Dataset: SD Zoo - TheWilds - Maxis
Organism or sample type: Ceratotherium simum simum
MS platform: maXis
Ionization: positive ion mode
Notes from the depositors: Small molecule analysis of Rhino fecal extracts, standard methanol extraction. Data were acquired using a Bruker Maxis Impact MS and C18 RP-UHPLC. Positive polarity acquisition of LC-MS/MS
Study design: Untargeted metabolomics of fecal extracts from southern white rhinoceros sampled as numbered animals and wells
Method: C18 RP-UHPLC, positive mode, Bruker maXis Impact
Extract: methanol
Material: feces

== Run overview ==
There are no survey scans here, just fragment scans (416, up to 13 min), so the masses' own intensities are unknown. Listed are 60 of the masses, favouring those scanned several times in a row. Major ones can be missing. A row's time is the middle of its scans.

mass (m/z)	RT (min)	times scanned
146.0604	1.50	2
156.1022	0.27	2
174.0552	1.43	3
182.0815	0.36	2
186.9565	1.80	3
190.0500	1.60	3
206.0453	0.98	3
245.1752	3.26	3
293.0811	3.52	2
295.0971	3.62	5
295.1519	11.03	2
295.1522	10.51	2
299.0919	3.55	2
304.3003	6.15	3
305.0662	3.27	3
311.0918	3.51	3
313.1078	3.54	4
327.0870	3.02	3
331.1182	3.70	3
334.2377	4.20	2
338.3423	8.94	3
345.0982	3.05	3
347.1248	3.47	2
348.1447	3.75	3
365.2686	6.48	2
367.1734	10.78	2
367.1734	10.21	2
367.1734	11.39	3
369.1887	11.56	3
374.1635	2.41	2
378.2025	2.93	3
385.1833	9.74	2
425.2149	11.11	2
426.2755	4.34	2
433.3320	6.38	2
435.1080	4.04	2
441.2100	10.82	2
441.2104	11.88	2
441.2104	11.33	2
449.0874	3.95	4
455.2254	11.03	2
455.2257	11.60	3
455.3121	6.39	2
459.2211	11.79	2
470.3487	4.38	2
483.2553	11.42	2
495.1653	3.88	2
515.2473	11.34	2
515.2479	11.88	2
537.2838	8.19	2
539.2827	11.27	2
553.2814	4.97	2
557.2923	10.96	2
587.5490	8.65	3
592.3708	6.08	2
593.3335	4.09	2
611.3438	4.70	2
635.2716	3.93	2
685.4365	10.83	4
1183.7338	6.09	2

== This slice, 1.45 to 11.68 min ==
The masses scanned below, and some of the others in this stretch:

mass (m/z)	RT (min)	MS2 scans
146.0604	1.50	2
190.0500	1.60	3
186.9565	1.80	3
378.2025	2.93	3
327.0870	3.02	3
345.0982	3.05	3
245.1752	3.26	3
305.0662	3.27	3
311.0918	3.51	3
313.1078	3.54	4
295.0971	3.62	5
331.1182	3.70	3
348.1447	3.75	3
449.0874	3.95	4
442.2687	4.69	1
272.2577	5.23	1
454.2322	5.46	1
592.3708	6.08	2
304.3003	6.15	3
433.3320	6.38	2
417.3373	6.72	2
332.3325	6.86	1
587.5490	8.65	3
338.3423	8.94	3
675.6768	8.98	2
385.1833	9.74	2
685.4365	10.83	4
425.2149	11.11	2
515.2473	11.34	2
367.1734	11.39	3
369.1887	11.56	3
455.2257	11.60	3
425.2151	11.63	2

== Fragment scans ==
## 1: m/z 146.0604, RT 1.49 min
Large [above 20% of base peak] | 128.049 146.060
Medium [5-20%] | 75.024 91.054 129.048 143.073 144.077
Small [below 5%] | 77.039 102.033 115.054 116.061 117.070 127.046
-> Ion formula C9H8NO+; adduct and structure open. This scan alone may not settle the call. Estimated probability 0.98.
Peak assignments: 91.054 C7H7+ (C2HNO lost); 128.049 C9H6N+ (H2O lost); 146.060 C9H8NO+ (precursor)

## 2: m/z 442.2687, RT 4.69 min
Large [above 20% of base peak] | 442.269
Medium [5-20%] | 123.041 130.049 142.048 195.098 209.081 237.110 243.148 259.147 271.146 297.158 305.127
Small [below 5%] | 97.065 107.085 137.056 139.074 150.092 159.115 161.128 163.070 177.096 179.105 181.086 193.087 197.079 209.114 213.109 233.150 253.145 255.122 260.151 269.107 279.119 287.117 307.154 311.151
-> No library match. No confident formula. Small ions: 150.092 C9H12NO+, 107.085 C8H11+, 97.065 C6H9O+.

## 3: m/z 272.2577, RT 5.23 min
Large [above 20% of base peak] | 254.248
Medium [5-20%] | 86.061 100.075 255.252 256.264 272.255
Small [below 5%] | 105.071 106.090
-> C16H34NO2+; most likely C16H33NO2 as [M+H]+. No structure assigned. Estimated probability 0.80.
Peak assignments: 86.061 C4H8NO+; 100.075 C5H10NO+; 254.248 C16H32NO+ (H2O lost)
Ranked candidates for C16H33NO2 [M+H]+: 0.11 CCCCCCCCCCCCN1CCOC(O)C1 (in silico); 0.89 not listed

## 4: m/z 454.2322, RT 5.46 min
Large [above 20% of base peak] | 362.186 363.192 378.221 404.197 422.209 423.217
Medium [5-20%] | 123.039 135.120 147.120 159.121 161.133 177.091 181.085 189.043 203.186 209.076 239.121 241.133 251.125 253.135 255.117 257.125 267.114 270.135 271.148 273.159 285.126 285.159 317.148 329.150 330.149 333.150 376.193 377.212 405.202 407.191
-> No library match. No confident formula. Small ions: 161.133 C12H17+.

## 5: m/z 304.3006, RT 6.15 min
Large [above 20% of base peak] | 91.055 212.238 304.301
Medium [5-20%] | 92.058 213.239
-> [M]+ of C21H38N: Benzododecinium, CCCCCCCCCCCC[N+](C)(C)Cc1ccccc1, or an isomer much like it. Estimated probability 0.96.
Peak assignments: 91.055 C7H7+; 212.238 C14H30N+ (C7H8 lost); 304.301 C21H38N+ (precursor)

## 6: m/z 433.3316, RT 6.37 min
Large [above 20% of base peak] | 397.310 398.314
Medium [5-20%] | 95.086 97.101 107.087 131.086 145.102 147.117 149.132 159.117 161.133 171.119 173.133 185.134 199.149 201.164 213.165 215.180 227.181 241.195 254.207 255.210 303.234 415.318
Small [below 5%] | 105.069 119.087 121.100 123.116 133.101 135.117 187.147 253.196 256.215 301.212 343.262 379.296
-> [M+H-H2O]+, C27H46O5, O=C(O)C(C)CCCC(C)C1CCC2C3C(O)CC4CC(O)CCC4(C)C3CC(O)C12C, trihydroxycholestanoic acid [level 2].
Peak assignments: 95.086 C7H11+; 97.101 C7H13+; 123.116 C9H15+; 131.086 C10H11+; 133.101 C10H13+; 135.117 C10H15+; 145.102 C11H13+; 147.117 C11H15+; 159.117 C12H15+; 161.133 C12H17+; 173.133 C13H17+; 185.134 C14H17+; 199.149 C15H19+; 201.164 C15H21+; 213.165 C16H21+; 215.180 C16H23+; 227.181 C17H23+; 241.195 C18H25+; 303.234 C20H31O2+; 397.310 C27H41O2+ (2 H2O lost)

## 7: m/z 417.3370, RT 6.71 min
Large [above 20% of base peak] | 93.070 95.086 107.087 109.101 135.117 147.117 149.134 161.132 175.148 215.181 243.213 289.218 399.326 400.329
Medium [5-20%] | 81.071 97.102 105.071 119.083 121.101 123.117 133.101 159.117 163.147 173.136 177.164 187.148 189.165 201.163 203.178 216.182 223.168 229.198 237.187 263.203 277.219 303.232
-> Ion formula C27H45O3+; adduct and structure open. Estimated probability 1.00.
Peak assignments: 93.070 C7H9+; 95.086 C7H11+; 97.102 C7H13+; 105.071 C8H9+; 107.087 C8H11+; 109.101 C8H13+; 121.101 C9H13+; 123.117 C9H15+; 133.101 C10H13+; 135.117 C10H15+; 147.117 C11H15+; 149.134 C11H17+; 159.117 C12H15+; 161.132 C12H17+; 175.148 C13H19+; 177.164 C13H21+; 187.148 C14H19+; 215.181 C16H23+; 289.218 C19H29O2+; 303.232 C20H31O2+; 399.326 C27H43O2+ (H2O lost)

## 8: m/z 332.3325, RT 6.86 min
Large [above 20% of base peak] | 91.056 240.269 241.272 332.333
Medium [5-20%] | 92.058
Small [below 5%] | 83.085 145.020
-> Likely Benzyl-dimethyl-tetradecylammonium, CCCCCCCCCCCCCC[N+](C)(C)Cc1ccccc1 or a close isomer (C23H42N, [M]+). Estimated probability 0.78. Class: Benzene and substituted derivatives. This scan alone may not settle the call.
Peak assignments: 83.085 C6H11+; 240.269 C16H34N+ (C7H8 lost); 332.333 C23H42N+ (precursor)

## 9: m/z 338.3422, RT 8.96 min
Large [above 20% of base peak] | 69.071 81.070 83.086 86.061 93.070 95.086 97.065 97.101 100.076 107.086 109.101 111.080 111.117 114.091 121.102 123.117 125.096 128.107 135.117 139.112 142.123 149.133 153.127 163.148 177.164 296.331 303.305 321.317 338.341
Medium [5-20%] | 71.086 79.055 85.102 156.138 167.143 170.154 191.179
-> Ion formula C22H44NO+; adduct and structure open. Estimated probability 1.00.
Peak assignments: 69.071 C5H9+; 71.086 C5H11+; 79.055 C6H7+; 81.070 C6H9+; 83.086 C6H11+; 85.102 C6H13+; 86.061 C4H8NO+; 93.070 C7H9+; 95.086 C7H11+; 97.065 C6H9O+; 97.101 C7H13+; 100.076 C5H10NO+; 107.086 C8H11+; 109.101 C8H13+; 111.080 C7H11O+; 111.117 C8H15+; 114.091 C6H12NO+; 121.102 C9H13+; 123.117 C9H15+; 125.096 C8H13O+; 128.107 C7H14NO+; 135.117 C10H15+; 139.112 C9H15O+; 142.123 C8H16NO+; 149.133 C11H17+; 153.127 C10H17O+; 163.148 C12H19+; 167.143 C11H19O+; 170.154 C10H20NO+; 177.164 C13H21+; 303.305 C22H39+ (H2O + NH3 lost); 321.317 C22H41O+ (NH3 lost); 338.341 C22H44NO+ (precursor)

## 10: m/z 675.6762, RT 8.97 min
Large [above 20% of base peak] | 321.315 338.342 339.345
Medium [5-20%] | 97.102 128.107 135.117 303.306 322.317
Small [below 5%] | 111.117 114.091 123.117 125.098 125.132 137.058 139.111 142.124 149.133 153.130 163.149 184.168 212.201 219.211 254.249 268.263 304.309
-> Ion formula C44H87N2O2+; adduct and structure open. Estimated probability 0.99. Class: Fatty Acyls.
Peak assignments: 97.102 C7H13+; 111.117 C8H15+; 123.117 C9H15+; 128.107 C7H14NO+; 135.117 C10H15+; 149.133 C11H17+; 303.306 C22H39+; 321.315 C22H41O+; 338.342 C22H44NO+

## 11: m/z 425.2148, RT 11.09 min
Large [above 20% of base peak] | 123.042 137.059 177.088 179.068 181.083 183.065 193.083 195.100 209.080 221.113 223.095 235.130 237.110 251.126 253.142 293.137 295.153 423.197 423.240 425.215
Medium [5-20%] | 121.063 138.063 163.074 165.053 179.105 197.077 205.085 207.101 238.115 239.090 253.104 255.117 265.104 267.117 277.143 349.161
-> C20H34NaO8+; most likely C20H34O8 as [M+Na]+. No structure assigned. Estimated probability 0.91.
Peak assignments: 121.063 C6H10NaO+; 163.074 C8H12NaO2+; 165.053 C7H10NaO3+; 177.088 C9H14NaO2+; 179.068 C8H12NaO3+; 179.105 C9H16NaO2+; 183.065 C9H11O4+; 195.100 C9H16NaO3+; 205.085 C10H14NaO3+; 207.101 C10H16NaO3+; 209.080 C9H14NaO4+; 223.095 C10H16NaO4+; 235.130 C12H20NaO3+; 237.110 C11H18NaO4+; 239.090 C10H16NaO5+; 251.126 C12H20NaO4+; 253.142 C12H22NaO4+; 265.104 C12H18NaO5+; 293.137 C14H22NaO5+; 295.153 C14H24NaO5+; 425.215 C20H34NaO8+ (precursor)

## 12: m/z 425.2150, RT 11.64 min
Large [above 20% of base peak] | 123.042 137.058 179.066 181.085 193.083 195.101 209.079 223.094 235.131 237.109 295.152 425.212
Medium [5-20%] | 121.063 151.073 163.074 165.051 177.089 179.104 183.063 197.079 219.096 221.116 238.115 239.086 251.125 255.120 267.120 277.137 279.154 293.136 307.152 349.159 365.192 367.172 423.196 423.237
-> C20H34NaO8+; most likely C20H34O8 as [M+Na]+. No structure assigned. Estimated probability 0.90.
Peak assignments: 121.063 C6H10NaO+; 137.058 C6H10NaO2+; 151.073 C7H12NaO2+; 163.074 C8H12NaO2+; 177.089 C9H14NaO2+; 179.104 C9H16NaO2+; 183.063 C7H12NaO4+; 193.083 C9H14NaO3+; 197.079 C8H14NaO4+; 209.079 C9H14NaO4+; 221.116 C11H18NaO3+; 235.131 C12H20NaO3+; 237.109 C11H18NaO4+; 267.120 C12H20NaO5+; 293.136 C14H22NaO5+; 295.152 C14H24NaO5+; 307.152 C15H24NaO5+; 367.172 C17H28NaO7+ (C3H6O lost); 425.212 C20H34NaO8+ (precursor)

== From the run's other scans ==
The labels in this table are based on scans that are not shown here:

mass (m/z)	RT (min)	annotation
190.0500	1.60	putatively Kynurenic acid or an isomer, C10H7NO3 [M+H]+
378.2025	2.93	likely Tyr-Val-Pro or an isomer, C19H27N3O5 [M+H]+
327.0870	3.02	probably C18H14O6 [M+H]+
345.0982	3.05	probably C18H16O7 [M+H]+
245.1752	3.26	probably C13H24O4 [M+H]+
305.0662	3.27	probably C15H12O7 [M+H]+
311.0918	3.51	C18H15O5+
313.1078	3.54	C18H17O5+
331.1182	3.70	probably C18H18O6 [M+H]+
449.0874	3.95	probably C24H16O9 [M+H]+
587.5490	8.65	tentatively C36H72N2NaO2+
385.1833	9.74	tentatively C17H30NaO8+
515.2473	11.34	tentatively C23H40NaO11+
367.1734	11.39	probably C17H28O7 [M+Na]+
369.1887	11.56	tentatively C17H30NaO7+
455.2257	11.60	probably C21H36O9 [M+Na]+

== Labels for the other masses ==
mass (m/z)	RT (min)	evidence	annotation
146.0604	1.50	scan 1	probably C9H8NO+
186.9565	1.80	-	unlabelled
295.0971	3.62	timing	probably [M+H-2H2O]+ of the molecule that gives 331.1182 (C18H18O6)
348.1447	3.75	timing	probably [M+NH4]+ of the molecule that gives 331.1182 (C18H18O6)
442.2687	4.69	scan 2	unlabelled
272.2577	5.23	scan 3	probably C16H33NO2 [M+H]+
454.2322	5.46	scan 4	unlabelled
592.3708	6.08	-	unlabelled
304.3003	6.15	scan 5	Benzododecinium or an isomer, C21H38N [M]+, usually a lab contaminant
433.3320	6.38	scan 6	putatively trihydroxycholestanoic acid, C27H46O5 [M+H-H2O]+
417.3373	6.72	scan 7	C27H45O3+
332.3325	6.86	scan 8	likely Benzyl-dimethyl-tetradecylammonium or an isomer, C23H42N [M]+, usually a lab contaminant
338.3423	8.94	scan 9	C22H44NO+
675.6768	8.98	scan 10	C44H87N2O2+
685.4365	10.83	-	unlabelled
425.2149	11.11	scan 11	probably C20H34O8 [M+Na]+
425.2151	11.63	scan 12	probably C20H34O8 [M+Na]+

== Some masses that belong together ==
- At 3.70 min, 3 masses probably come from one molecule, C18H18O6: 331.1182 [M+H]+, 348.1447 [M+NH4]+ and 295.0971 [M+H-2H2O]+.